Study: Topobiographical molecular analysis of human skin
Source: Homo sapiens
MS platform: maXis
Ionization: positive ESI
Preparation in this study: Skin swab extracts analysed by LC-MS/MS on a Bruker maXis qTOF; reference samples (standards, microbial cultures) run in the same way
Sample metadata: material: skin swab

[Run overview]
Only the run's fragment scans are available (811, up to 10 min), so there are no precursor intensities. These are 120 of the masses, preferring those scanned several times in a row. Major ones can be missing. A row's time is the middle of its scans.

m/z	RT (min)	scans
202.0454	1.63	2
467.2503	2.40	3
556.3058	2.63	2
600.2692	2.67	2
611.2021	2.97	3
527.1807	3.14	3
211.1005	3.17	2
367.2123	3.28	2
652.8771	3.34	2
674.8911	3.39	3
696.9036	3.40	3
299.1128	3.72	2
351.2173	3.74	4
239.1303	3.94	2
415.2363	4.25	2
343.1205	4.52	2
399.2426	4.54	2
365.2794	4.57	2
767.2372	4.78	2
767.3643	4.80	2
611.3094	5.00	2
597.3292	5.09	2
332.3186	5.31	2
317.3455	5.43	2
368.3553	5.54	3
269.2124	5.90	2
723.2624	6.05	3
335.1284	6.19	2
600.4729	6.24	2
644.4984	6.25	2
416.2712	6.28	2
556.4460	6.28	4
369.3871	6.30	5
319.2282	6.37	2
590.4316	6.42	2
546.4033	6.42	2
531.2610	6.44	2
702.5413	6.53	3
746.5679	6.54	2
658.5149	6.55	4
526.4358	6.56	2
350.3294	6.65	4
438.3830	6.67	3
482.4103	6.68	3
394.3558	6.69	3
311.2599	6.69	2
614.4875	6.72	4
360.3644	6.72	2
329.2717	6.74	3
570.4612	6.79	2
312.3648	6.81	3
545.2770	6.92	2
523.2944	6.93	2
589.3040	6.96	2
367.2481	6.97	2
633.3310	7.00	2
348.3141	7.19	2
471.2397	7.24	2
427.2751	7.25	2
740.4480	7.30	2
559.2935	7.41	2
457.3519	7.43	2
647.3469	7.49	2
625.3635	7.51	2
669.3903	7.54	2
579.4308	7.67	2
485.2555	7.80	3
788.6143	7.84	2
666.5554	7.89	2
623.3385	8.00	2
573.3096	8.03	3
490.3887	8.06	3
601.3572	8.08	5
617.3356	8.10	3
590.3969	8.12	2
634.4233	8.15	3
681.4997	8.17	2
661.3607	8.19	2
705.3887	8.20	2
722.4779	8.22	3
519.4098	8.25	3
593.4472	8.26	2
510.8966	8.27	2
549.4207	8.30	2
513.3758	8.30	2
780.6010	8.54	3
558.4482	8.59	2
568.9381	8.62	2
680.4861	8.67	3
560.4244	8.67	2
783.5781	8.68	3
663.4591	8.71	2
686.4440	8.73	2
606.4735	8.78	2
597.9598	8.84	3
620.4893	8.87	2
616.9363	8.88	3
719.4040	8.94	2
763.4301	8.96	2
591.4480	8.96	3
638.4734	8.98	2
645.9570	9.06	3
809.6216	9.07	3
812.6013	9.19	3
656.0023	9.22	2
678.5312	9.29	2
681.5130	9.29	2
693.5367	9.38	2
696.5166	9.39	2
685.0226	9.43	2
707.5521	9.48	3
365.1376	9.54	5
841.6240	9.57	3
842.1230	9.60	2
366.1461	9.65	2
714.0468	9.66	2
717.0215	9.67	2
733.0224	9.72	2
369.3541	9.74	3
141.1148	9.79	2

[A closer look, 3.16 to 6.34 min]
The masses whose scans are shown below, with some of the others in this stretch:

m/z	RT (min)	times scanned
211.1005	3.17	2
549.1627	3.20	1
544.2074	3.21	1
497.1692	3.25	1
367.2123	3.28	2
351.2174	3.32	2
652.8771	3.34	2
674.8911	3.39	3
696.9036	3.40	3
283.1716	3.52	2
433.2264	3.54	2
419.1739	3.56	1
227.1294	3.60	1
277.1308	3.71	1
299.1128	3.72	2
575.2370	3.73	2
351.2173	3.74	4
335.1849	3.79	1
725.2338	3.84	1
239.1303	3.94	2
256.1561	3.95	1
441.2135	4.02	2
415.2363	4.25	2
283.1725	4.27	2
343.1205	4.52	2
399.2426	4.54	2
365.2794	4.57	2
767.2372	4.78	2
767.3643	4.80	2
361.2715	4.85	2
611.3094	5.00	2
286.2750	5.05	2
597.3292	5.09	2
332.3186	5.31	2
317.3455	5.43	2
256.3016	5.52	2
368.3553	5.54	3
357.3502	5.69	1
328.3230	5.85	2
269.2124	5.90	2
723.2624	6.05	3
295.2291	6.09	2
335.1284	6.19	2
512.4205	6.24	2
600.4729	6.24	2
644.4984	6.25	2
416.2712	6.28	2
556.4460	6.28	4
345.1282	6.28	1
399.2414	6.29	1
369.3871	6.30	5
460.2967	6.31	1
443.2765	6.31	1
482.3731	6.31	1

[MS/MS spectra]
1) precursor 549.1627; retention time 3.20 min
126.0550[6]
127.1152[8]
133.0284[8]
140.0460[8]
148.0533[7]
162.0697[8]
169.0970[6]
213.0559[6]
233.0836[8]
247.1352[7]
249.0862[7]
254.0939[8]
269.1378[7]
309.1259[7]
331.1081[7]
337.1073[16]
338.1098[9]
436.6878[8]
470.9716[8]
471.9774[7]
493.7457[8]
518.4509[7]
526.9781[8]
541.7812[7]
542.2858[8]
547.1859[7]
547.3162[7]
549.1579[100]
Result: Ion formula probably C24H30NaO13+. This ion alone may not settle the call.

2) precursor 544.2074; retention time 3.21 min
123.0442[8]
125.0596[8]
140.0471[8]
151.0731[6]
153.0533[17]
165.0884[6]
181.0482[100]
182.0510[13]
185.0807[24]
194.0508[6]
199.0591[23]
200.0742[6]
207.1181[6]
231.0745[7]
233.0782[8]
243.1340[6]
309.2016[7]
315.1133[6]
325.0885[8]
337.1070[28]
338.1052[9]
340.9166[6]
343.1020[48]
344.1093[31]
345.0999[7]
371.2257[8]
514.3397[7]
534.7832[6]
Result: Ion formula probably C24H34NO13+. A better scan would help confirm this.
Fragment ions:
123.0442 C7H7O2+
125.0596 C7H9O2+
151.0731 C9H11O2+
153.0533 C8H9O3+
165.0884 C10H13O2+
181.0482 C9H9O4+
185.0807 C9H13O4+
199.0591 C9H11O5+
200.0742 C5H14NO7+
207.1181 C16H15+
233.0782 C13H13O4+
243.1340 C16H19O2+
309.2016 C18H29O4+
325.0885 C15H17O8+
337.1070 C13H21O10+
338.1052 C12H20NO10+
343.1020 C15H19O9+
345.0999 C11H21O12+ loss of C13H13NO
Chance of each structure for C24H30O13 [M+NH4]+:
COc1cc(C(=O)OCC2OC(Oc3cc(OC)c(OC)c(OC)c3)C(O)C(O)C2O)cc(OC)c1O, p=15%
other, p=85%

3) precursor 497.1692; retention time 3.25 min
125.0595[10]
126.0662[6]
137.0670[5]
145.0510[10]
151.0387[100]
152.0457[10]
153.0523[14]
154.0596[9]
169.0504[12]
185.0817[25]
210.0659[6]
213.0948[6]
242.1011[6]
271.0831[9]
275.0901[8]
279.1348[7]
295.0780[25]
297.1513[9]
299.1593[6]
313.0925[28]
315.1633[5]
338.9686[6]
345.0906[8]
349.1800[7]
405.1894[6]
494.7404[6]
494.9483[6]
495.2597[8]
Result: Ion formula probably C23H29O12+.
Fragment ions:
125.0595 C7H9O2+
151.0387 C8H7O3+
153.0523 C8H9O3+
169.0504 C8H9O4+
185.0817 C9H13O4+
213.0948 C7H17O7+
275.0901 C15H15O5+
279.1348 C19H19O2+
295.0780 C14H15O7+
299.1593 C19H23O3+ loss of C4H6O9
313.0925 C14H17O8+ loss of C9H12O4
Chance of each structure for C23H28O12 [M+H]+:
COc1cc(C(=O)OCC2OC(Oc3cc(OC)c(OC)c(OC)c3)C(O)C(O)C2O)ccc1O, p=14%
other, p=86%

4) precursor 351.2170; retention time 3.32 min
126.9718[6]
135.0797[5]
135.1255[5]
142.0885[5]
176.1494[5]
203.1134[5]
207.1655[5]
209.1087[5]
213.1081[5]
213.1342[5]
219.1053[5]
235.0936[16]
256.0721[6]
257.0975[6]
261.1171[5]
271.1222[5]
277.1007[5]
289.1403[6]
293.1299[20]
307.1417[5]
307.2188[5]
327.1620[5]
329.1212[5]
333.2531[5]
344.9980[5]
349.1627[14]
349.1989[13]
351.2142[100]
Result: Ion formula probably C20H31O5+. A better scan would help confirm this.

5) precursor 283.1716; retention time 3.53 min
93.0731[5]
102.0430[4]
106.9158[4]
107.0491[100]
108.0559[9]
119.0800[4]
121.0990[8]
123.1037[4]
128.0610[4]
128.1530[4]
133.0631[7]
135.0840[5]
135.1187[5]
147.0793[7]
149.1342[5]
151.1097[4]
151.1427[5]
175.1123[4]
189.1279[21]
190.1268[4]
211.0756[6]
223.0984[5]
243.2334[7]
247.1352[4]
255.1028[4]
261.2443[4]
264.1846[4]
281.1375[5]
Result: Ion formula probably C19H23O2+.
Fragment ions:
107.0491 C7H7O+ loss of C12H16O
121.0990 C9H13+ loss of C10H10O2
133.0631 C9H9O+ loss of C10H14O
147.0793 C10H11O+ loss of C9H12O
189.1279 C13H17O+ loss of C6H6O
211.0756 C14H11O2+ loss of C5H12

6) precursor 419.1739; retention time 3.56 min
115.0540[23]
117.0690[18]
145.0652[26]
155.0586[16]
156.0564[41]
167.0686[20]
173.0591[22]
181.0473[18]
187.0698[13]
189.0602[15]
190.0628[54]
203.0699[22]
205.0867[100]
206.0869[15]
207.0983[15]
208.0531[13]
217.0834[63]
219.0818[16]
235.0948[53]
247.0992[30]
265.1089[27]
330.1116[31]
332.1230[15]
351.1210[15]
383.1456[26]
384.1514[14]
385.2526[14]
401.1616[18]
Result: Reads as metal adduct ion.

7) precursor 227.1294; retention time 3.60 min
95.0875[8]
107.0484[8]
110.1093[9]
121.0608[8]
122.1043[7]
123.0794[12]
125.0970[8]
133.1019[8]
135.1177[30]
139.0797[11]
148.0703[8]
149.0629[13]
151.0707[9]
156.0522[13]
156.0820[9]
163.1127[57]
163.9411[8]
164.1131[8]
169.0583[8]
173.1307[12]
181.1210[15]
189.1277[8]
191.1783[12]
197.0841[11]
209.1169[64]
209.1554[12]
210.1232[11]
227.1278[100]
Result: Ion formula probably C12H19O4+.

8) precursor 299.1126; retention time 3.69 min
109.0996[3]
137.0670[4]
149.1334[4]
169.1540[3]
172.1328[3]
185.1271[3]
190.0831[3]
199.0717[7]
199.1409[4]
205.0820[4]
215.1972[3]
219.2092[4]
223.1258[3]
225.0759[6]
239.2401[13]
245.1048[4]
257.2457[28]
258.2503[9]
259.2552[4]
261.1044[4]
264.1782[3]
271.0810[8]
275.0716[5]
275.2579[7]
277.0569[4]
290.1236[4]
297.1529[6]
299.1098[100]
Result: Ion formula probably C12H20NaO7+. This ion alone may not settle the call.

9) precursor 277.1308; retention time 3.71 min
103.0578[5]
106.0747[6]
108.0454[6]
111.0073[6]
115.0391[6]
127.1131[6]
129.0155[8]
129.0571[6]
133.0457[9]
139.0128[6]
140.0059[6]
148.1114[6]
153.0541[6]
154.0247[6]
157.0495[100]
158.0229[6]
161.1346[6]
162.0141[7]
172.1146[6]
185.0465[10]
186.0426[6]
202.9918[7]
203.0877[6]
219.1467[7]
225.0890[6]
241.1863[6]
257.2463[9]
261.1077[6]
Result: Tentatively Triethyl citrate, CCOC(=O)CC(O)(CC(=O)OCC)C(=O)OCC (C12H20O7, [M+H]+). Class: Carboxylic acids and derivatives.
Fragment ions:
111.0073 C5H3O3+
115.0391 C5H7O3+ loss of C7H14O4
157.0495 C7H9O4+ loss of C5H12O3
Chance of each structure for C12H20O7 [M+H]+:
Triethyl citrate, CCOC(=O)CC(O)(CC(=O)OCC)C(=O)OCC, p=58%
other, p=42%

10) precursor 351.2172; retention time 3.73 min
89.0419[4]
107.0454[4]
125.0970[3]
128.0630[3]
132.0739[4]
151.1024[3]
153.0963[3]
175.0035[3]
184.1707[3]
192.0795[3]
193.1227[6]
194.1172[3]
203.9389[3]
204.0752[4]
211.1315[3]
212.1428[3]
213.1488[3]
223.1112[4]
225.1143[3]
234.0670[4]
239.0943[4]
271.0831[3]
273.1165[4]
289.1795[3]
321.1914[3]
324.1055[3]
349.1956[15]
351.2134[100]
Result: Ion formula probably C18H32NaO5+. This ion alone may not settle the call.

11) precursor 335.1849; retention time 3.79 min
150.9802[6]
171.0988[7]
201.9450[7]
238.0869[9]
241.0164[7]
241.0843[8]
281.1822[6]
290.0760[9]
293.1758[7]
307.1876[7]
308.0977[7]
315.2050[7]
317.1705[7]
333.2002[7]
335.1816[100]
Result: Ion formula probably C17H28NaO5+. This ion alone may not settle the call.

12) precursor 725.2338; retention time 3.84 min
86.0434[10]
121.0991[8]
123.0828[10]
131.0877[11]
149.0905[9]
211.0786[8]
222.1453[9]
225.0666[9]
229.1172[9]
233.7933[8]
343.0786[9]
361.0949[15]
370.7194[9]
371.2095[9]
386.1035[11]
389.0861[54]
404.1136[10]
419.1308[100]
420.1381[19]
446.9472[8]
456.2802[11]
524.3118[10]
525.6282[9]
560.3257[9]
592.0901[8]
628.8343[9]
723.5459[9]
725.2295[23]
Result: Ion formula probably C33H41O18+. A better scan would help confirm this.
Fragment ions:
121.0991 C9H13+
211.0786 C7H15O7+
343.0786 C18H15O7+
419.1308 C21H23O9+
725.2295 C33H41O18+ precursor
Chance of each structure for C33H40O18 [M+H]+:
Natsudaidain 3-(4-O-3-hydroxy-3-methylglutaroylglucoside), COc1ccc(-c2oc3c(OC)c(OC)c(OC)c(OC)c3c(=O)c2OC2OC(CO)C(OC(=O)CC(C)(O)CC(=O)O)C(O)C2O)cc1OC, p=7%
COc1ccc(-c2oc3c(OC)c(OC)c(OC)c(OC)c3c(=O)c2OC2OC(COC(=O)CC(C)(O)CC(=O)O)C(O)C(O)C2O)cc1OC, p=3%
other, p=90%

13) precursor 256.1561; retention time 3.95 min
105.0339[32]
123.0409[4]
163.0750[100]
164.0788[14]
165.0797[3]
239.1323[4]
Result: Ion formula probably C13H22NO4+. A better scan would help confirm this.
Fragment ions:
105.0339 C7H5O+
163.0750 C10H11O2+

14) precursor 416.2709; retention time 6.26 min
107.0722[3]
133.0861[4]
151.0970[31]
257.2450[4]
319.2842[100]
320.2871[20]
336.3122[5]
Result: Likely 2-[2-(2-dodecoxyethoxy)ethoxy]ethyl hydrogen sulfate, CCCCCCCCCCCCOCCOCCOCCOS(=O)(=O)O or a close isomer (C18H38O7S, [M+NH4]+).
Fragment ions:
151.0970 C6H15O4+
257.2450 C16H33O2+
319.2842 C18H39O4+ loss of H3NO3S

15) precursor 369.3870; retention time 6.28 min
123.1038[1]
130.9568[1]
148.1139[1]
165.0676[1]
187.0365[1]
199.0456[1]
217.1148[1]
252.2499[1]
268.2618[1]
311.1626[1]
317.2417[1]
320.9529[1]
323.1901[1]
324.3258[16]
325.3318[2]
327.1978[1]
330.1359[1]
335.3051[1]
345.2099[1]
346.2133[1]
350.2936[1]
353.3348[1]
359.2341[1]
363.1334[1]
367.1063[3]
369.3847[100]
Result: Tentatively Stearamidopropyl dimethylamine, CCCCCCCCCCCCCCCCCC(=O)NCCCN(C)C or a related isomer (C23H48N2O, [M+H]+).
Fragment ions:
324.3258 C21H42NO+ loss of C2H7N
369.3847 C23H49N2O+ precursor

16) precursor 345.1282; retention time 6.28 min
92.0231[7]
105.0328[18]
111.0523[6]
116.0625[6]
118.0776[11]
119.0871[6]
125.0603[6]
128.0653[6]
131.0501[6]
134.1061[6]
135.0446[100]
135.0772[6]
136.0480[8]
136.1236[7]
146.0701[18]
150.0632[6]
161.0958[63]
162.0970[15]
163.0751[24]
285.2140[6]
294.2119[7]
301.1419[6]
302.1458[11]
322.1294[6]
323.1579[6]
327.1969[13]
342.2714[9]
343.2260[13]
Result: Likely formula C20H21ClO3 ([M+H]+, ion C20H22ClO3+). A better scan would help confirm this.
Fragment ions:
105.0328 C7H5O+
125.0603 C7H9O2+
131.0501 C9H7O+
135.0446 C8H7O2+
161.0958 C11H13O+ loss of C9H9ClO2
163.0751 C10H11O2+ loss of C10H11ClO
Chance of each structure for C20H21ClO3 [M+H]+:
COc1ccc(C(=O)C(Cl)C(=O)c2ccc(C(C)(C)C)cc2)cc1, p=38%
other, p=62%

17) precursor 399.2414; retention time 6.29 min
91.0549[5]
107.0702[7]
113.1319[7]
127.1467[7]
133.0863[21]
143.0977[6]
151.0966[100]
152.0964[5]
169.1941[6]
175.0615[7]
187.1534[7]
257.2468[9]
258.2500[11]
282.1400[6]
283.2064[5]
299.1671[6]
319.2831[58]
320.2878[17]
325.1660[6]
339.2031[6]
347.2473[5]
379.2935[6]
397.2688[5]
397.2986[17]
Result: Likely 2-[2-(2-dodecoxyethoxy)ethoxy]ethyl hydrogen sulfate, CCCCCCCCCCCCOCCOCCOCCOS(=O)(=O)O or a close isomer (C18H38O7S, [M+H]+).
Fragment ions:
91.0549 C7H7+
107.0702 C4H11O3+
113.1319 C8H17+
127.1467 C9H19+
133.0863 C6H13O3+
151.0966 C6H15O4+
169.1941 C12H25+
257.2468 C16H33O2+ loss of C2H6O5S
283.2064 C17H31OS+
299.1671 C16H27O3S+
319.2831 C18H39O4+ loss of SO3
325.1660 C14H29O6S+ loss of C4H10O

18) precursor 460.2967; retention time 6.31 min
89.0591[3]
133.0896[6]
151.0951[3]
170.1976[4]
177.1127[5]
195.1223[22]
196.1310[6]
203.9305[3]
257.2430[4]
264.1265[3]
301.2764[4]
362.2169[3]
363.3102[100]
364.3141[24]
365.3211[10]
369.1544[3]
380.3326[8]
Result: Tentatively CCCCCCCCCCCCOCCOCCOCCOCCOS(=O)(=O)O or a related isomer (C20H42O8S, [M+NH4]+). Class: Organic sulfuric acids and derivatives.
Fragment ions:
177.1127 C8H17O4+
195.1223 C8H19O5+
196.1310 C11H18NO2+
363.3102 C20H43O5+ loss of H3NO3S

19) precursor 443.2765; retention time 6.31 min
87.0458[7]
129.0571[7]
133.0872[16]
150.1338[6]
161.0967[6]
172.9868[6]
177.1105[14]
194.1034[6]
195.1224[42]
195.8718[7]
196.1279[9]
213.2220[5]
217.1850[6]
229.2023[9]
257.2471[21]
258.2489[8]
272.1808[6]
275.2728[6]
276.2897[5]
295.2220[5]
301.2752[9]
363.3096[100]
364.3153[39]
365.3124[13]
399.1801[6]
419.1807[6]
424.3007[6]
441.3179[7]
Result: Tentatively CCCCCCCCCCCCOCCOCCOCCOCCOP(=O)(O)O or a related isomer (C20H43O8P, [M+H]+). A better scan would help confirm this.
Fragment ions:
161.0967 C11H13O+
177.1105 C8H17O4+
195.1224 C8H19O5+
213.2220 C14H29O+
257.2471 C16H33O2+ loss of C4H11O6P
295.2220 C18H31O3+
301.2752 C18H37O3+ loss of C2H7O5P
363.3096 C20H43O5+ loss of HPO3

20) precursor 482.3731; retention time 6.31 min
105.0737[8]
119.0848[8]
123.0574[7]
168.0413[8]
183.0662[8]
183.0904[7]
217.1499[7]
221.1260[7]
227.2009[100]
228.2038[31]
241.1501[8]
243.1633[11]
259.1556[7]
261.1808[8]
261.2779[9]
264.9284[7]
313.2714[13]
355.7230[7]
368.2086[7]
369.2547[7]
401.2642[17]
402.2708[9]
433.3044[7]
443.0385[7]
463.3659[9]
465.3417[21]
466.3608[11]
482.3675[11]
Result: Tentatively CCCCCCCCCCCC(=O)OCCOCCOCCOCCOCCOCCO or a related isomer (C24H48O8, [M+NH4]+). A better scan would help confirm this.
Fragment ions:
119.0848 C9H11+
227.2009 C14H27O2+
261.1808 C17H25O2+
465.3417 C24H49O8+ loss of NH3
482.3675 C24H52NO8+ precursor

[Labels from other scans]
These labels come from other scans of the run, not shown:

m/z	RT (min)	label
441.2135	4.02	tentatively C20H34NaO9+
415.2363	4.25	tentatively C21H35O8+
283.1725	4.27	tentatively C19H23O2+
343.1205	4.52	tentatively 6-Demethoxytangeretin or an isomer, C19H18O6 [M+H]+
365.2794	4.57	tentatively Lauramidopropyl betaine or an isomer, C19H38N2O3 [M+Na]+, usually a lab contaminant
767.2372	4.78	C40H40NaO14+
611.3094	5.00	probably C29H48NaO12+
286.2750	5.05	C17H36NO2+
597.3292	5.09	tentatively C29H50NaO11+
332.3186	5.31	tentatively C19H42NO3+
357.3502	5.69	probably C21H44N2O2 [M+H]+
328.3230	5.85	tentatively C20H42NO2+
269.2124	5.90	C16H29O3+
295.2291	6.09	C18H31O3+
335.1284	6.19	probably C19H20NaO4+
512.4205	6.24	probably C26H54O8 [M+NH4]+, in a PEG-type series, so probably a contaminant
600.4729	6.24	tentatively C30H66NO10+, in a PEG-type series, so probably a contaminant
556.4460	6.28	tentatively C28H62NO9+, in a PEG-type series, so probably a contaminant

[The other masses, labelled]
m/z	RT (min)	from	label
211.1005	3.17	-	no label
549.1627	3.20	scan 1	tentatively C24H30NaO13+
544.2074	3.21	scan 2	tentatively C24H34NO13+
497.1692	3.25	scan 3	tentatively C23H29O12+
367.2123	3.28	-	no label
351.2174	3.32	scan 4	tentatively C20H31O5+
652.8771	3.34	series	probably a PEG-type polymer or detergent, one of a series 44.026 Da apart in neutral mass
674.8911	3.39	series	probably a PEG-type polymer or detergent, one of a series 44.026 Da apart in neutral mass
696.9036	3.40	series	probably a PEG-type polymer or detergent, one of a series 44.026 Da apart in neutral mass
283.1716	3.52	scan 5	tentatively C19H23O2+
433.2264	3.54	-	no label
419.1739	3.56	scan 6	probably a metal adduct ion
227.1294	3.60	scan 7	tentatively C12H19O4+
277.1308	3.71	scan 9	tentatively Triethyl citrate, C12H20O7 [M+H]+, usually a lab contaminant
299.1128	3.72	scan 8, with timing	probably [M+Na]+ of the molecule that gives 277.1308 (tentatively Triethyl citrate), usually a lab contaminant
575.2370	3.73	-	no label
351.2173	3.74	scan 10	tentatively C18H32NaO5+
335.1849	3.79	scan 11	tentatively C17H28NaO5+
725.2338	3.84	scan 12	tentatively C33H41O18+
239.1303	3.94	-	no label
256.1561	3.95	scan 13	tentatively C13H22NO4+
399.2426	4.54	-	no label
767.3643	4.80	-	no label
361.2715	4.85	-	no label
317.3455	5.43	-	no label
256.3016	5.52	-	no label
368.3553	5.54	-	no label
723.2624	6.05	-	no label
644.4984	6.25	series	probably a PEG-type polymer or detergent, one of a series 44.026 Da apart in neutral mass
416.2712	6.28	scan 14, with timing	probably [M+NH4]+ of the molecule that gives 399.2414 (C18H38O7S), usually a lab contaminant
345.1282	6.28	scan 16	probably C20H21ClO3 [M+H]+
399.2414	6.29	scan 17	likely 2-[2-(2-dodecoxyethoxy)ethoxy]ethyl hydrogen sulfate or an isomer, C18H38O7S [M+H]+, usually a lab contaminant
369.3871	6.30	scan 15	tentatively Stearamidopropyl dimethylamine or an isomer, C23H48N2O [M+H]+, usually a lab contaminant
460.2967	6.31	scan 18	tentatively CCCCCCCCCCCCOCCOCCOCCOCCOS(=O)(=O)O or an isomer, C20H42O8S [M+NH4]+, usually a lab contaminant
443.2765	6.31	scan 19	tentatively CCCCCCCCCCCCOCCOCCOCCOCCOP(=O)(O)O or an isomer, C20H43O8P [M+H]+, usually a lab contaminant
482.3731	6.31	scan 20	tentatively CCCCCCCCCCCC(=O)OCCOCCOCCOCCOCCOCCO or an isomer, C24H48O8 [M+NH4]+, usually a lab contaminant

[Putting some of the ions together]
- At 3.71 min, 2 masses probably come from one molecule, tentatively Triethyl citrate (C12H20O7), usually a lab contaminant: 277.1308 [M+H]+ and 299.1128 [M+Na]+.
- At 6.29 min, 2 masses probably come from one molecule, likely 2-[2-(2-dodecoxyethoxy)ethoxy]ethyl hydrogen sulfate or an isomer (C18H38O7S), usually a lab contaminant: 399.2414 [M+H]+ and 416.2712 [M+NH4]+.